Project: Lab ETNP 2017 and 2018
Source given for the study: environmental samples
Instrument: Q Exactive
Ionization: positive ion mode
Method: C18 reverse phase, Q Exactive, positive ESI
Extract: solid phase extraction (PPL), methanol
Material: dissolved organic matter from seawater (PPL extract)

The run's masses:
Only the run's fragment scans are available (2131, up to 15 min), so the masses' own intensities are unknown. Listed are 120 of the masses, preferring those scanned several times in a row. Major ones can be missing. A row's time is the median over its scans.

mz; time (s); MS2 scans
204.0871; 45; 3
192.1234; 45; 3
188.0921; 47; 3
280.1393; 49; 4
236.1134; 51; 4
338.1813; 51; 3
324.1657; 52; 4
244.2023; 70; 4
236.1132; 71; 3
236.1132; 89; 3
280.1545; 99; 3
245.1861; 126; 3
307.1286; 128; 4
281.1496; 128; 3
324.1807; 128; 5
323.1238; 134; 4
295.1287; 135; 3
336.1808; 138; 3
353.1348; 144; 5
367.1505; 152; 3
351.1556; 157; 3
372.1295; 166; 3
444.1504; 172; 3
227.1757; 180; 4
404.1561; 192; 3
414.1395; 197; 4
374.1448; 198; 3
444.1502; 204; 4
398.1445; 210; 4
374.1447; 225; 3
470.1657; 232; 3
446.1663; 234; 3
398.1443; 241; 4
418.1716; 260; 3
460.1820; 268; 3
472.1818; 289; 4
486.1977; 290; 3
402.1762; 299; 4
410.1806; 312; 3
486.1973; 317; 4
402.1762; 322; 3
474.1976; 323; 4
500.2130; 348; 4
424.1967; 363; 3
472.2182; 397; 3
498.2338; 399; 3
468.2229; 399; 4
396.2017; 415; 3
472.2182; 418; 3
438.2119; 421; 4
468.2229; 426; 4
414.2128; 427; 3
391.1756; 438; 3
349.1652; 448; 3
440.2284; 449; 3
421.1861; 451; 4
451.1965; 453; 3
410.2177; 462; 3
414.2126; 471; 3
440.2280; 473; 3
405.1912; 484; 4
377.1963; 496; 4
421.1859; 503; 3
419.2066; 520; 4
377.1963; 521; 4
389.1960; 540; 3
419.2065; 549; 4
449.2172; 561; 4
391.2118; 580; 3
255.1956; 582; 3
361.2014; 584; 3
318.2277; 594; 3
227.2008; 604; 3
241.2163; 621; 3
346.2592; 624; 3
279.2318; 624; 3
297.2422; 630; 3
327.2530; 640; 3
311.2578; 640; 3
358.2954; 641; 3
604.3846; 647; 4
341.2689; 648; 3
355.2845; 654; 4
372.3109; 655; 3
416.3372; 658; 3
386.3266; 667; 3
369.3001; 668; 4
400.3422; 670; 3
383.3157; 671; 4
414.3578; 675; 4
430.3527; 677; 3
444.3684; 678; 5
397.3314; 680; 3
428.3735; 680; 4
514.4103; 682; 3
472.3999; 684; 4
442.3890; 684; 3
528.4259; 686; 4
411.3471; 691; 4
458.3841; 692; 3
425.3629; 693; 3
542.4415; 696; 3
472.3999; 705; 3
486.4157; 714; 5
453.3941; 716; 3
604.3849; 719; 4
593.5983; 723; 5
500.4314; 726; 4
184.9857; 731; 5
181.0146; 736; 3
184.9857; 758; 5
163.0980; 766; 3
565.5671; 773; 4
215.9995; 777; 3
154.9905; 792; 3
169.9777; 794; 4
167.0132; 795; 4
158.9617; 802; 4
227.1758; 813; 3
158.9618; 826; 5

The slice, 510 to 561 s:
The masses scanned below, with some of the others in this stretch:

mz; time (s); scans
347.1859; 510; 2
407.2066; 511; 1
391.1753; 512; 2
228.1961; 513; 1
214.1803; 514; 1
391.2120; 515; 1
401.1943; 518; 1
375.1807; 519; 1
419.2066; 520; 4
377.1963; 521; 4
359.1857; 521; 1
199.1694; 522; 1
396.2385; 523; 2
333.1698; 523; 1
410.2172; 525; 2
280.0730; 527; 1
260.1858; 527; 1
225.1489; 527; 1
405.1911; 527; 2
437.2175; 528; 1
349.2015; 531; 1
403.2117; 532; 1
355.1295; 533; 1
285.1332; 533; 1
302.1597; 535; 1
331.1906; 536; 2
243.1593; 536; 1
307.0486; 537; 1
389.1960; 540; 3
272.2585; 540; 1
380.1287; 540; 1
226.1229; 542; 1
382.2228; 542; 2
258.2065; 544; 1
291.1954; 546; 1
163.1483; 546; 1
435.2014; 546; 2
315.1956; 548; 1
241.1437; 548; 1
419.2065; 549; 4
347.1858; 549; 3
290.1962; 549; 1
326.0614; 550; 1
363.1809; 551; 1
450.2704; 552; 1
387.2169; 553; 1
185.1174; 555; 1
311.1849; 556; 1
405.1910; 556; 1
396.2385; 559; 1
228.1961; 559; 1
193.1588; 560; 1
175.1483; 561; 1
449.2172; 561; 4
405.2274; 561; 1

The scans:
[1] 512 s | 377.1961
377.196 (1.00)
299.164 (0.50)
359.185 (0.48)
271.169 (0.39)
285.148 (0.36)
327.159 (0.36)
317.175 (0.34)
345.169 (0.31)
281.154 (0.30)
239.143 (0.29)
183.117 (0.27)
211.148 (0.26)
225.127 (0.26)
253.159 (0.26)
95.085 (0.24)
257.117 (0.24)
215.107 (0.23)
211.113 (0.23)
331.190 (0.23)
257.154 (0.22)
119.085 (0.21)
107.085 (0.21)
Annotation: Composition C21H29O6+; not identified further.
Fragment ions: 377.196 = C21H29O6+ precursor; 359.185 = C21H27O5+ loss of H2O; 345.169 = C20H25O5+ loss of CH4O; 331.190 = C20H27O4+ loss of CH2O2; 327.159 = C20H23O4+; 317.175 = C19H25O4+ loss of C2H4O2; 299.164 = C19H23O3+ loss of C2H6O3; 285.148 = C18H21O3+ loss of C3H8O3; 281.154 = C19H21O2+; 271.169 = C18H23O2+ loss of C3H6O4; 257.154 = C17H21O2+ loss of C4H8O4; 257.117 = C16H17O3+ loss of C5H12O3; 253.159 = C18H21O+ loss of C3H8O5; 239.143 = C17H19O+ loss of C4H10O5; 225.127 = C16H17O+ loss of C5H12O5; 215.107 = C14H15O2+ loss of C7H14O4; 211.148 = C16H19+ loss of C5H10O6; 211.113 = C15H15O+ loss of C6H14O5; 183.117 = C14H15+ loss of C7H14O6; 119.085 = C9H11+; 107.085 = C8H11+; 95.085 = C7H11+

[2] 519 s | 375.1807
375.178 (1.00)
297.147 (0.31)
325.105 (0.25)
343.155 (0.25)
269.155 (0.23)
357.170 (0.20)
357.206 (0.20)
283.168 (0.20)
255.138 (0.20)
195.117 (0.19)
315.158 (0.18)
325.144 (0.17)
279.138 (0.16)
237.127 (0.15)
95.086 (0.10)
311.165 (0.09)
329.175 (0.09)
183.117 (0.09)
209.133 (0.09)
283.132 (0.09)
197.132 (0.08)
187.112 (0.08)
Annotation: Composition C21H27O6+; not identified further.
Fragment ions: 375.178 = C21H27O6+ precursor; 357.170 = C21H25O5+ loss of H2O; 343.155 = C20H23O5+ loss of CH4O; 329.175 = C20H25O4+ loss of CH2O2; 325.144 = C20H21O4+; 315.158 = C19H23O4+ loss of C2H4O2; 311.165 = C20H23O3+ loss of CH2O2 + H2O; 297.147 = C19H21O3+ loss of C2H6O3; 283.168 = C19H23O2+ loss of C2H4O4; 283.132 = C18H19O3+ loss of C3H8O3; 279.138 = C19H19O2+; 269.155 = C18H21O2+ loss of C3H6O4; 255.138 = C17H19O2+ loss of C4H8O4; 237.127 = C17H17O+ loss of C4H10O5; 209.133 = C16H17+ loss of C5H10O6; 197.132 = C15H17+ loss of C6H10O6; 195.117 = C15H15+ loss of C6H12O6; 187.112 = C13H15O+ loss of C8H12O5; 183.117 = C14H15+ loss of C7H12O6; 95.086 = C7H11+

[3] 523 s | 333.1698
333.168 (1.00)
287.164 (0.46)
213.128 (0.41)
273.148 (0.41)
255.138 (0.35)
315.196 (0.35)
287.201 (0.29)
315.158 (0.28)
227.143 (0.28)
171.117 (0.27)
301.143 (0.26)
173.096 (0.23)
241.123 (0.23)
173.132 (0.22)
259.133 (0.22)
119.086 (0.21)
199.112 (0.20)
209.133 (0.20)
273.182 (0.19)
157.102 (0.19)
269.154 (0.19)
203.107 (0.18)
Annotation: Composition C19H25O5+; not identified further.
Fragment ions: 333.168 = C19H25O5+ precursor; 315.158 = C19H23O4+ loss of H2O; 301.143 = C18H21O4+ loss of CH4O; 287.164 = C18H23O3+ loss of CH2O2; 273.148 = C17H21O3+ loss of C2H4O2; 269.154 = C18H21O2+ loss of CH2O2 + H2O; 259.133 = C16H19O3+ loss of C3H6O2; 255.138 = C17H19O2+ loss of C2H6O3; 241.123 = C16H17O2+ loss of C3H8O3; 227.143 = C16H19O+ loss of C3H6O4; 213.128 = C15H17O+ loss of C4H8O4; 209.133 = C16H17+ loss of C3H8O5; 203.107 = C13H15O2+ loss of C6H10O3; 199.112 = C14H15O+ loss of C5H10O4; 173.132 = C13H17+ loss of C6H8O5; 173.096 = C12H13O+ loss of C7H12O4; 171.117 = C13H15+ loss of C6H10O5; 157.102 = C12H13+ loss of C7H12O5; 119.086 = C9H11+

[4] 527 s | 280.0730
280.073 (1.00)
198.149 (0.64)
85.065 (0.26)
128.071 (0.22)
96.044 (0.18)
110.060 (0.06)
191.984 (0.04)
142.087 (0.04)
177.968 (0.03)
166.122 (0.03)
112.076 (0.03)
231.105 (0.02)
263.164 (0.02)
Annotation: Small ions: 142.087 C7H12NO2+, 85.065 C5H9O+. Formula: undetermined. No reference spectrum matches.

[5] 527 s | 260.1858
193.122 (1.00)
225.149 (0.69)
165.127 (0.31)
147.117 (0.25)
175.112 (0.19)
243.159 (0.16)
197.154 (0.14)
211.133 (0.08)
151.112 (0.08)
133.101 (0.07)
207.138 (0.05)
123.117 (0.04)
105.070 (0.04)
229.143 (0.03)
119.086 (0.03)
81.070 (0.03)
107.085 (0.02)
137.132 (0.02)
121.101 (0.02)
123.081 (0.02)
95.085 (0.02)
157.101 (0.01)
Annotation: Composition C13H26NO4+; not identified further.
Fragment ions: 243.159 = C13H23O4+ loss of NH3; 225.149 = C13H21O3+ loss of H2O + NH3; 211.133 = C12H19O3+; 207.138 = C13H19O2+ loss of 2 H2O + NH3; 197.154 = C12H21O2+ loss of CH5NO2; 193.122 = C12H17O2+; 175.112 = C12H15O+; 165.127 = C11H17O+; 151.112 = C10H15O+; 147.117 = C11H15+; 133.101 = C10H13+

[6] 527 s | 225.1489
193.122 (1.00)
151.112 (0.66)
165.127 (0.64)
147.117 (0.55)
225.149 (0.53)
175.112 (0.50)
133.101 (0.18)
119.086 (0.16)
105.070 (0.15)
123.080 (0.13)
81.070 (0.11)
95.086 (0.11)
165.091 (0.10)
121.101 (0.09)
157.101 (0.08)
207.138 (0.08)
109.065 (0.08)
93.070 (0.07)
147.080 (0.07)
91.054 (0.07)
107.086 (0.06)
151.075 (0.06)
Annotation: Composition C13H21O3+; not identified further.
Fragment ions: 225.149 = C13H21O3+ precursor; 207.138 = C13H19O2+ loss of H2O; 193.122 = C12H17O2+ loss of CH4O; 175.112 = C12H15O+; 165.127 = C11H17O+ loss of C2H4O2; 165.091 = C10H13O2+ loss of C3H8O; 157.101 = C12H13+; 151.112 = C10H15O+ loss of C3H6O2; 151.075 = C9H11O2+ loss of C4H10O; 147.117 = C11H15+ loss of C2H6O3; 147.080 = C10H11O+; 133.101 = C10H13+ loss of C3H8O3; 123.080 = C8H11O+ loss of C5H10O2; 121.101 = C9H13+ loss of C4H8O3; 119.086 = C9H11+ loss of C4H10O3; 109.065 = C7H9O+ loss of C6H12O2; 107.086 = C8H11+ loss of C5H10O3; 105.070 = C8H9+ loss of C5H12O3; 95.086 = C7H11+ loss of C6H10O3; 93.070 = C7H9+ loss of C6H12O3; 91.054 = C7H7+ loss of C6H14O3; 81.070 = C6H9+ loss of C7H12O3

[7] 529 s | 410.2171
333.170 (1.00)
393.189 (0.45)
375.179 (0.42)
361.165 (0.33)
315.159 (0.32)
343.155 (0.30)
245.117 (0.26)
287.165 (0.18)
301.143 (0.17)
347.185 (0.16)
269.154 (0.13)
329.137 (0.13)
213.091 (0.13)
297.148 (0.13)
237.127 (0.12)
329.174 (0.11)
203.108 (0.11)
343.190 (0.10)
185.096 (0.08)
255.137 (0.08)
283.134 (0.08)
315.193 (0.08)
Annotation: Likely formula C21H28O7 ([M+NH4]+, ion C21H32NO7+).
Fragment ions: 375.179 = C21H27O6+ loss of H2O + NH3; 361.165 = C20H25O6+; 347.185 = C20H27O5+ loss of CH5NO2; 343.155 = C20H23O5+; 333.170 = C19H25O5+ loss of C2H7NO2; 329.174 = C20H25O4+; 329.137 = C19H21O5+; 315.159 = C19H23O4+; 301.143 = C18H21O4+; 297.148 = C19H21O3+; 287.165 = C18H23O3+ loss of C3H9NO4; 283.134 = C18H19O3+; 269.154 = C18H21O2+; 245.117 = C15H17O3+ loss of C6H15NO4; 213.091 = C14H13O2+; 185.096 = C13H13O+

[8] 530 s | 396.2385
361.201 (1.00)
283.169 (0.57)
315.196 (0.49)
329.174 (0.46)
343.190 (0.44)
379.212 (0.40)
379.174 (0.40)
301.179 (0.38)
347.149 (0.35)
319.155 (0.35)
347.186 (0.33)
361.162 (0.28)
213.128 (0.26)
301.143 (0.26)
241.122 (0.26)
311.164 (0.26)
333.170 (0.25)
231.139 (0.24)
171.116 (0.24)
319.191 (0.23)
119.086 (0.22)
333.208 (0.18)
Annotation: Likely formula C21H30O6 ([M+NH4]+, ion C21H34NO6+).
Fragment ions: 379.212 = C21H31O6+ loss of NH3; 361.201 = C21H29O5+ loss of H2O + NH3; 347.186 = C20H27O5+; 343.190 = C21H27O4+ loss of 2 H2O + NH3; 333.170 = C19H25O5+; 329.174 = C20H25O4+; 319.191 = C19H27O4+ loss of C2H7NO2; 319.155 = C18H23O5+; 315.196 = C20H27O3+; 311.164 = C20H23O3+; 301.179 = C19H25O3+; 301.143 = C18H21O4+; 283.169 = C19H23O2+; 231.139 = C15H19O2+ loss of C6H15NO4; 213.128 = C15H17O+; 171.116 = C13H15+; 119.086 = C9H11+

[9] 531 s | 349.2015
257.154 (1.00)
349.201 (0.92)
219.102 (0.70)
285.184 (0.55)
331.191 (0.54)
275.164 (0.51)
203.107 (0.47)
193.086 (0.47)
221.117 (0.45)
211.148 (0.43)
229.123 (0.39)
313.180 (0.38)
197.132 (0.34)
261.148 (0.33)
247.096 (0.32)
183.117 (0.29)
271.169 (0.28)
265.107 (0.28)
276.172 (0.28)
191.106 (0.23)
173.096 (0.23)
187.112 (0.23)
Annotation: Composition C20H29O5+; not identified further.
Fragment ions: 349.201 = C20H29O5+ precursor; 331.191 = C20H27O4+ loss of H2O; 313.180 = C20H25O3+ loss of 2 H2O; 285.184 = C19H25O2+ loss of CH2O2 + H2O; 276.172 = C17H24O3+•; 275.164 = C17H23O3+ loss of C3H6O2; 271.169 = C18H23O2+ loss of C2H6O3; 265.107 = C14H17O5+ loss of C6H12; 261.148 = C16H21O3+ loss of C4H8O2; 257.154 = C17H21O2+ loss of C3H8O3; 247.096 = C14H15O4+ loss of C6H14O; 229.123 = C15H17O2+ loss of C5H12O3; 221.117 = C13H17O3+ loss of C7H12O2; 219.102 = C13H15O3+ loss of C7H14O2; 211.148 = C16H19+ loss of C4H10O5; 203.107 = C13H15O2+ loss of C7H14O3; 197.132 = C15H17+ loss of C5H12O5; 193.086 = C11H13O3+ loss of C9H16O2; 191.106 = C12H15O2+ loss of C8H14O3; 187.112 = C13H15O+ loss of C7H14O4; 183.117 = C14H15+ loss of C6H14O5; 173.096 = C12H13O+ loss of C8H16O4

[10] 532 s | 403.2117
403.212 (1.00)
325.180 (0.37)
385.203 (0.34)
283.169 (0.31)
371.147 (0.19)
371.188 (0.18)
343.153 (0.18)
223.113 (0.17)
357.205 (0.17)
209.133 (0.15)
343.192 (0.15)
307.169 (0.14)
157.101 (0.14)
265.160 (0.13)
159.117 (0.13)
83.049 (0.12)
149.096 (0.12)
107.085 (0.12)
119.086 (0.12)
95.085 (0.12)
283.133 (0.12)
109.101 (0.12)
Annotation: Composition C23H31O6+; not identified further.
Fragment ions: 403.212 = C23H31O6+ precursor; 385.203 = C23H29O5+ loss of H2O; 357.205 = C22H29O4+ loss of CH2O2; 343.192 = C21H27O4+ loss of C2H4O2; 343.153 = C20H23O5+ loss of C3H8O; 325.180 = C21H25O3+ loss of C2H6O3; 307.169 = C21H23O2+; 283.169 = C19H23O2+ loss of C4H8O4; 283.133 = C18H19O3+ loss of C5H12O3; 265.160 = C19H21O+ loss of C4H10O5; 223.113 = C16H15O+ loss of C7H16O5; 209.133 = C16H17+ loss of C7H14O6; 159.117 = C12H15+; 157.101 = C12H13+; 149.096 = C10H13O+; 119.086 = C9H11+; 109.101 = C8H13+; 107.085 = C8H11+; 95.085 = C7H11+; 83.049 = C5H7O+

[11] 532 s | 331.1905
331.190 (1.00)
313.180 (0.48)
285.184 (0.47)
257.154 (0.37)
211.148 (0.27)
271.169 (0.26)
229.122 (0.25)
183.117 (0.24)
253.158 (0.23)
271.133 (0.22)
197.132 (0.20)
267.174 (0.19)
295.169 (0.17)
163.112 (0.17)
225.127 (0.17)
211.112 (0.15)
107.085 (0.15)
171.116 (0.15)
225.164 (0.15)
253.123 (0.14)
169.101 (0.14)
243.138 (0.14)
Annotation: Composition C20H27O4+; not identified further.
Fragment ions: 331.190 = C20H27O4+ precursor; 313.180 = C20H25O3+ loss of H2O; 295.169 = C20H23O2+ loss of 2 H2O; 285.184 = C19H25O2+ loss of CH2O2; 271.169 = C18H23O2+ loss of C2H4O2; 271.133 = C17H19O3+ loss of C3H8O; 267.174 = C19H23O+ loss of CH2O2 + H2O; 257.154 = C17H21O2+ loss of C3H6O2; 253.158 = C18H21O+ loss of C2H6O3; 253.123 = C17H17O2+; 243.138 = C16H19O2+ loss of C4H8O2; 229.122 = C15H17O2+ loss of C5H10O2; 225.164 = C17H21+ loss of C3H6O4; 225.127 = C16H17O+ loss of C4H10O3; 211.148 = C16H19+ loss of C4H8O4; 211.112 = C15H15O+ loss of C5H12O3; 197.132 = C15H17+ loss of C5H10O4; 183.117 = C14H15+ loss of C6H12O4; 171.116 = C13H15+ loss of C7H12O4; 169.101 = C13H13+ loss of C7H14O4; 163.112 = C11H15O+ loss of C9H12O3; 107.085 = C8H11+

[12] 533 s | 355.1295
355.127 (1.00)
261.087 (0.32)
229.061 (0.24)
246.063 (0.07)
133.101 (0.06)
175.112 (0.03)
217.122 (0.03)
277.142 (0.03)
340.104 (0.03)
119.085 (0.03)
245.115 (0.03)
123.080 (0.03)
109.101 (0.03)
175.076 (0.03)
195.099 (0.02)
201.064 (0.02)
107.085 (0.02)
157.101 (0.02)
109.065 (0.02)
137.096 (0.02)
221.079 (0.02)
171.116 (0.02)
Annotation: Likely formula C19H18N2O5 ([M+H]+, ion C19H19N2O5+).
Fragment ions: 355.127 = C19H19N2O5+ precursor; 261.087 = C13H13N2O4+ loss of C6H6O; 246.063 = C12H10N2O4+•; 229.061 = C12H9N2O3+ loss of C7H10O2; 175.112 = C12H15O+ loss of C7H4N2O4; 175.076 = C11H11O2+ loss of C8H8N2O3; 171.116 = C13H15+ loss of C6H4N2O5; 157.101 = C12H13+ loss of C7H6N2O5; 137.096 = C9H13O+; 133.101 = C10H13+; 123.080 = C8H11O+; 119.085 = C9H11+; 109.101 = C8H13+; 109.065 = C7H9O+; 107.085 = C8H11+

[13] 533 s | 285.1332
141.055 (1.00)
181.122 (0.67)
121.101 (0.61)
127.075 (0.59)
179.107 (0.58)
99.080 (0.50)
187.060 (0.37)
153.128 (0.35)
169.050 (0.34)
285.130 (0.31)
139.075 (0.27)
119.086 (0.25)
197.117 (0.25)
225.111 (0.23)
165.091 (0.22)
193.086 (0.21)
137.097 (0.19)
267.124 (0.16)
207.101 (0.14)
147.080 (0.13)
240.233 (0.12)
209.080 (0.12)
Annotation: Composition C14H21O6+; not identified further.
Fragment ions: 285.130 = C14H21O6+ precursor; 267.124 = C14H19O5+ loss of H2O; 209.080 = C11H13O4+ loss of C3H8O2; 207.101 = C12H15O3+ loss of C2H6O3; 197.117 = C11H17O3+ loss of C3H4O3; 193.086 = C11H13O3+ loss of C3H8O3; 187.060 = C8H11O5+ loss of C6H10O; 181.122 = C11H17O2+ loss of C3H4O4; 179.107 = C11H15O2+ loss of C3H6O4; 169.050 = C8H9O4+ loss of C6H12O2; 165.091 = C10H13O2+ loss of C4H8O4; 153.128 = C10H17O+ loss of C4H4O5; 147.080 = C10H11O+ loss of C4H10O5; 141.055 = C7H9O3+ loss of C7H12O3; 139.075 = C8H11O2+ loss of C6H10O4; 137.097 = C9H13O+ loss of C5H8O5; 127.075 = C7H11O2+ loss of C7H10O4; 121.101 = C9H13+ loss of C5H8O6; 119.086 = C9H11+ loss of C5H10O6; 99.080 = C6H11O+ loss of C8H10O5

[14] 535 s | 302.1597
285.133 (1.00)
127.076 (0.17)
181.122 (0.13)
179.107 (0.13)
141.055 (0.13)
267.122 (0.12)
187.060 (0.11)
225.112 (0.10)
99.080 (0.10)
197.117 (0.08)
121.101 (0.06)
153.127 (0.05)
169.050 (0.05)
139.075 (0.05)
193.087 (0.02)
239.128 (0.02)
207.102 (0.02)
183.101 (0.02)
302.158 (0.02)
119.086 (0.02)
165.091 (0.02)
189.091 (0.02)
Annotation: Likely formula C14H20O6 ([M+NH4]+, ion C14H24NO6+).
Fragment ions: 302.158 = C14H24NO6+ precursor; 285.133 = C14H21O6+ loss of NH3; 267.122 = C14H19O5+ loss of H2O + NH3; 225.112 = C12H17O4+ loss of C2H7NO2; 197.117 = C11H17O3+ loss of C3H7NO3; 187.060 = C8H11O5+ loss of C6H13NO; 181.122 = C11H17O2+ loss of C3H7NO4; 179.107 = C11H15O2+ loss of C3H9NO4; 169.050 = C8H9O4+ loss of C6H15NO2; 153.127 = C10H17O+ loss of C4H7NO5; 141.055 = C7H9O3+ loss of C7H15NO3; 139.075 = C8H11O2+ loss of C6H13NO4; 127.076 = C7H11O2+ loss of C7H13NO4; 121.101 = C9H13+ loss of C5H11NO6; 99.080 = C6H11O+

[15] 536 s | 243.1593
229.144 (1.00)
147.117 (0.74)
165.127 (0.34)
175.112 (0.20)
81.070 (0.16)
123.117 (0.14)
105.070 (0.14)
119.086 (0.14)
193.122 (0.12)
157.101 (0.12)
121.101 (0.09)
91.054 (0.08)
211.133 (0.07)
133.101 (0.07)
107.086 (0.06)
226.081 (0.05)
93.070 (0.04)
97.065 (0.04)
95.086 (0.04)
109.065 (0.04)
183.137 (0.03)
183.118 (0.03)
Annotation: Tentatively the lipid FA 12:2;O2 methyl ester (C13H22O4, [M+H]+).
Fragment ions: 229.144 = C12H21O4+ loss of CH2; 211.133 = C12H19O3+ loss of CH4O; 193.122 = C12H17O2+; 175.112 = C12H15O+; 165.127 = C11H17O+ loss of C2H6O3; 157.101 = C12H13+; 147.117 = C11H15+; 133.101 = C10H13+; 123.117 = C9H15+ loss of C4H8O4; 121.101 = C9H13+ loss of C4H10O4; 119.086 = C9H11+; 107.086 = C8H11+ loss of C5H12O4; 105.070 = C8H9+; 93.070 = C7H9+ loss of C6H14O4; 91.054 = C7H7+; 81.070 = C6H9+ loss of C7H14O4

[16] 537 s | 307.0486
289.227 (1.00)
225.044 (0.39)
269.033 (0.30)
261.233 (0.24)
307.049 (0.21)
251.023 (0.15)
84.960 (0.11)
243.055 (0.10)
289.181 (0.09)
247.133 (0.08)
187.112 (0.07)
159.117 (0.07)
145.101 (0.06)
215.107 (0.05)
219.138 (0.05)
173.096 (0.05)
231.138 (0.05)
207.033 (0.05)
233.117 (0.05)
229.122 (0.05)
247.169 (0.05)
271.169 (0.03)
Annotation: Likely metal adduct ion. A better scan would help confirm this.

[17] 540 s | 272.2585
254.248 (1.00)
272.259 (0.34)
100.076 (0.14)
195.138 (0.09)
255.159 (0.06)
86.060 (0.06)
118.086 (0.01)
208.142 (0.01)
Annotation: Likely formula C16H33NO2 ([M+H]+, ion C16H34NO2+).
Ranked candidates for C16H33NO2 [M+H]+: CCCCCCCCCCCCN1CCOC(O)C1 (in silico) 11%; something else 89%
Fragment ions: 272.259 = C16H34NO2+ precursor; 254.248 = C16H32NO+ loss of H2O; 100.076 = C5H10NO+ loss of C11H24O; 86.060 = C4H8NO+ loss of C12H26O

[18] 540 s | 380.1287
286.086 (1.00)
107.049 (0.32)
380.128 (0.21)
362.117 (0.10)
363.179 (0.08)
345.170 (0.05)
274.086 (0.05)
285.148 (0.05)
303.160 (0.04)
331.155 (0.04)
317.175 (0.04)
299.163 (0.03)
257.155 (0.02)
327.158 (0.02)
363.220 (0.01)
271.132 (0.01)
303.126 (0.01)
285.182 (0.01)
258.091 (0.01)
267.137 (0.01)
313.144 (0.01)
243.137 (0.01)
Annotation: Ion formula probably C25H18NO3+. A better scan would help confirm this.
Fragment ions: 380.128 = C25H18NO3+ precursor; 362.117 = C25H16NO2+ loss of H2O; 286.086 = C19H12NO2+ loss of C6H6O; 274.086 = C18H12NO2+ loss of C7H6O; 107.049 = C7H7O+

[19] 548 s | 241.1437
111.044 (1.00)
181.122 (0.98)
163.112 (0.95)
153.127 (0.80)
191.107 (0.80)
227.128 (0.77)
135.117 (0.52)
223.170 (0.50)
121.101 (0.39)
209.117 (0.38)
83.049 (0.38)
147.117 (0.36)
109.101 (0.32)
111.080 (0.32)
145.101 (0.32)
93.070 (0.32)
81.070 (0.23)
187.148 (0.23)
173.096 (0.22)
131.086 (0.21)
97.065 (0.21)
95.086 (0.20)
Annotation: Likely formula C13H20O4 ([M+H]+, ion C13H21O4+).
Ranked candidates for C13H20O4 [M+H]+: methyl 7-(3-hydroxy-5-oxocyclopenten-1-yl)heptanoate, COC(=O)CCCCCCC1=CC(O)CC1=O 9%; methyl 7-(2,5-dioxocyclopentyl)heptanoate, COC(=O)CCCCCCC1C(=O)CCC1=O 9%; methyl 7-(2-methyl-5-oxo-2H-furan-4-yl)heptanoate, COC(=O)CCCCCCC1=CC(C)OC1=O 4%; methyl 7-(4-hydroxy-5-oxocyclopenten-1-yl)heptanoate, COC(=O)CCCCCCC1=CCC(O)C1=O 4%; something else 74%
Fragment ions: 227.128 = C12H19O4+ loss of CH2; 209.117 = C12H17O3+ loss of CH4O; 191.107 = C12H15O2+; 181.122 = C11H17O2+ loss of C2H4O2; 173.096 = C12H13O+; 163.112 = C11H15O+ loss of C2H6O3; 153.127 = C10H17O+ loss of C3H4O3; 147.117 = C11H15+ loss of C2H6O4; 145.101 = C11H13+; 135.117 = C10H15+ loss of C3H6O4; 131.086 = C10H11+; 121.101 = C9H13+ loss of C4H8O4; 111.080 = C7H11O+ loss of C6H10O3; 111.044 = C6H7O2+ loss of C7H14O2; 109.101 = C8H13+ loss of C5H8O4; 97.065 = C6H9O+ loss of C7H12O3; 95.086 = C7H11+ loss of C6H10O4; 93.070 = C7H9+ loss of C6H12O4; 83.049 = C5H7O+ loss of C8H14O3; 81.070 = C6H9+ loss of C7H12O4

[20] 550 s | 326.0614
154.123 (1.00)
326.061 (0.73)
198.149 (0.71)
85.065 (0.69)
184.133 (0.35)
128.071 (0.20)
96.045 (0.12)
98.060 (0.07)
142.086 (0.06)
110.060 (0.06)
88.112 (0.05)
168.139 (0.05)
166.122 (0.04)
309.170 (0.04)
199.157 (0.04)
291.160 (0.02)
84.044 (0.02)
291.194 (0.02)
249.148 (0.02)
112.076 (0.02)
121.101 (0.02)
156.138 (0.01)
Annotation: Small ions: 96.045 C5H6NO+, 85.065 C5H9O+. Formula: undetermined. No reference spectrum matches.

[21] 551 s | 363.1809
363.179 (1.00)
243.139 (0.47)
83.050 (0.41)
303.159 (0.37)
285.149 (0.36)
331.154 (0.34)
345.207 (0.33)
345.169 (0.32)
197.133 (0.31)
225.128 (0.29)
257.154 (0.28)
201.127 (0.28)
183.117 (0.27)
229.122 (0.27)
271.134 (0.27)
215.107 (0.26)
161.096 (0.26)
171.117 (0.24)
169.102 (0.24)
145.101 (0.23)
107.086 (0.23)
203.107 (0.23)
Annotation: Likely formula C20H26O6 ([M+H]+, ion C20H27O6+).
Fragment ions: 363.179 = C20H27O6+ precursor; 345.169 = C20H25O5+ loss of H2O; 331.154 = C19H23O5+ loss of CH4O; 303.159 = C18H23O4+ loss of C2H4O2; 285.149 = C18H21O3+ loss of C2H6O3; 271.134 = C17H19O3+ loss of C3H8O3; 257.154 = C17H21O2+ loss of C3H6O4; 243.139 = C16H19O2+ loss of C4H8O4; 229.122 = C15H17O2+ loss of C5H10O4; 225.128 = C16H17O+ loss of C4H10O5; 215.107 = C14H15O2+ loss of C6H12O4; 203.107 = C13H15O2+ loss of C7H12O4; 201.127 = C14H17O+ loss of C6H10O5; 197.133 = C15H17+ loss of C5H10O6; 183.117 = C14H15+ loss of C6H12O6; 171.117 = C13H15+ loss of C7H12O6; 169.102 = C13H13+ loss of C7H14O6; 161.096 = C11H13O+; 145.101 = C11H13+; 107.086 = C8H11+; 83.050 = C5H7O+

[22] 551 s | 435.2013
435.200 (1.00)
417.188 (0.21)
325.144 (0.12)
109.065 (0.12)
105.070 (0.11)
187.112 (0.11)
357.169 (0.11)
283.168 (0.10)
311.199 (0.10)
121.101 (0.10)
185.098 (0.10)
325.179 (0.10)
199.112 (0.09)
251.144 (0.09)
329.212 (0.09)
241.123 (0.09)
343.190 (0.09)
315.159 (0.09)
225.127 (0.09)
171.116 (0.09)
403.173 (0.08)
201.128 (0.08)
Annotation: Ion formula probably C23H31O8+.
Ranked candidates for C23H30O8 [M+H]+: COC(=O)C1CC(OC(C)=O)C(O)C2C1(C)CCC1C(=O)OC(c3ccoc3)CC12C 29%; COC(=O)C1CC(O)C(OC(C)=O)C2C1(C)CCC1C(=O)OC(c3ccoc3)CC12C (in silico) 3%; something else 68%
Fragment ions: 435.200 = C23H31O8+ precursor; 403.173 = C22H27O7+ loss of CH4O; 357.169 = C21H25O5+ loss of C2H6O3; 343.190 = C21H27O4+ loss of C2H4O4; 329.212 = C21H29O3+ loss of C2H2O5; 325.179 = C21H25O3+ loss of C2H6O5; 325.144 = C20H21O4+; 315.159 = C19H23O4+ loss of C4H8O4; 251.144 = C18H19O+ loss of C5H12O7; 241.123 = C16H17O2+ loss of C7H14O6; 225.127 = C16H17O+; 201.128 = C14H17O+; 199.112 = C14H15O+; 187.112 = C13H15O+; 121.101 = C9H13+; 109.065 = C7H9O+; 105.070 = C8H9+

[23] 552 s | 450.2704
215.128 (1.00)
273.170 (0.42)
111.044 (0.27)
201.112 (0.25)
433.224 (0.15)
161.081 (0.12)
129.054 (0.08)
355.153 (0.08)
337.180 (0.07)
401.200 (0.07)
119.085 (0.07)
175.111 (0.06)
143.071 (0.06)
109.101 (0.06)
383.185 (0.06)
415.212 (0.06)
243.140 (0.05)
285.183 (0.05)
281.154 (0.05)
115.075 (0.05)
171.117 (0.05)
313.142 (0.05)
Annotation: Likely formula C21H36O9 ([M+NH4]+, ion C21H40NO9+). A better scan would help confirm this.
Fragment ions: 273.170 = C14H25O5+ loss of C7H15NO4; 215.128 = C11H19O4+; 201.112 = C10H17O4+; 175.111 = C12H15O+; 171.117 = C13H15+; 161.081 = C7H13O4+; 143.071 = C7H11O3+; 129.054 = C6H9O3+; 119.085 = C9H11+; 115.075 = C6H11O2+; 111.044 = C6H7O2+; 109.101 = C8H13+

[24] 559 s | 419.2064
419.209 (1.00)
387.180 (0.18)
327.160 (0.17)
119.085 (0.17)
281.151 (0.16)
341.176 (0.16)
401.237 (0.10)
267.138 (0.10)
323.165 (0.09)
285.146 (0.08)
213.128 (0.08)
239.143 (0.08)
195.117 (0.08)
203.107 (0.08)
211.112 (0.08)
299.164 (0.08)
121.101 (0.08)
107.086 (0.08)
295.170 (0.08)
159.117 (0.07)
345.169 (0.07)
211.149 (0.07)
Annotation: Ion formula probably C23H31O7+.
Fragment ions: 419.209 = C23H31O7+ precursor; 387.180 = C22H27O6+ loss of CH4O; 345.169 = C20H25O5+ loss of C3H6O2; 341.176 = C21H25O4+ loss of C2H6O3; 327.160 = C20H23O4+ loss of C3H8O3; 323.165 = C21H23O3+; 299.164 = C19H23O3+ loss of C4H8O4; 295.170 = C20H23O2+ loss of C3H8O5; 267.138 = C18H19O2+ loss of C5H12O5; 239.143 = C17H19O+ loss of C6H12O6; 213.128 = C15H17O+; 211.149 = C16H19+; 211.112 = C15H15O+; 203.107 = C13H15O2+; 195.117 = C15H15+; 159.117 = C12H15+; 121.101 = C9H13+; 119.085 = C9H11+; 107.086 = C8H11+

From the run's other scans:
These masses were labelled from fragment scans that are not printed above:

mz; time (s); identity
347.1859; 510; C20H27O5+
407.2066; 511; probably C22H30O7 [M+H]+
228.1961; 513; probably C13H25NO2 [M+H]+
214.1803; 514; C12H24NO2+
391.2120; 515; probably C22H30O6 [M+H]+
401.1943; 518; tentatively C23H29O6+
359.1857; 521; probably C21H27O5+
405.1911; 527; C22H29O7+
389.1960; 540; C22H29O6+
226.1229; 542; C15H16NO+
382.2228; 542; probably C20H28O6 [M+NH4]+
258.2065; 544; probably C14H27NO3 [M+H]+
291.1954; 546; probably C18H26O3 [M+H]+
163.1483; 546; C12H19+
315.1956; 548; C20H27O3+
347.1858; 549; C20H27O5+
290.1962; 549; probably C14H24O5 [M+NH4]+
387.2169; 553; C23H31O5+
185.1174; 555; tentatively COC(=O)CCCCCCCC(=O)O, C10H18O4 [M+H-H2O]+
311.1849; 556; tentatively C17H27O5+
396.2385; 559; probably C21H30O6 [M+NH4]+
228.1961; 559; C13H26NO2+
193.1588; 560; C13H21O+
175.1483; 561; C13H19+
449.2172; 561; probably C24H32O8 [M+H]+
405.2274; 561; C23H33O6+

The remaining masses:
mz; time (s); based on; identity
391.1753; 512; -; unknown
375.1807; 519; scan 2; C21H27O6+
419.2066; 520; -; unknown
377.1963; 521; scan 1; C21H29O6+
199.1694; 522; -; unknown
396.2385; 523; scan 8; probably C21H30O6 [M+NH4]+
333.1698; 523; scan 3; C19H25O5+
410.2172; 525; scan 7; probably C21H28O7 [M+NH4]+
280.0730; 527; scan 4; unknown
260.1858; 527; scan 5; C13H26NO4+
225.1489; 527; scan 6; C13H21O3+
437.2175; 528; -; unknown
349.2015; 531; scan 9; C20H29O5+
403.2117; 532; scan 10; C23H31O6+
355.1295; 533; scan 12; probably C19H18N2O5 [M+H]+
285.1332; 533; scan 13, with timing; probably [M+H]+ of the molecule that gives 302.1597 (C14H20O6)
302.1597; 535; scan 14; probably C14H20O6 [M+NH4]+
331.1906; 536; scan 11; C20H27O4+
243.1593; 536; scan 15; tentatively FA 12:2;O2 methyl ester, C13H22O4 [M+H]+
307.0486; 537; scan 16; probably a metal adduct ion
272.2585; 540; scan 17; probably C16H33NO2 [M+H]+
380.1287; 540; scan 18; tentatively C25H18NO3+
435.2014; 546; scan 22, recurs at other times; tentatively C23H31O8+ (perhaps background, or a peak's tail)
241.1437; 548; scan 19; probably C13H20O4 [M+H]+
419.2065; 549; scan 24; tentatively C23H31O7+
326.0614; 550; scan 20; unknown
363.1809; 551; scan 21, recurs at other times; probably C20H26O6 [M+H]+ (perhaps background, or a peak's tail)
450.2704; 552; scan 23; probably C21H36O9 [M+NH4]+
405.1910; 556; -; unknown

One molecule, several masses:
- At 535 s, 2 masses probably come from one molecule, C14H20O6: 302.1597 [M+NH4]+ and 285.1332 [M+H]+.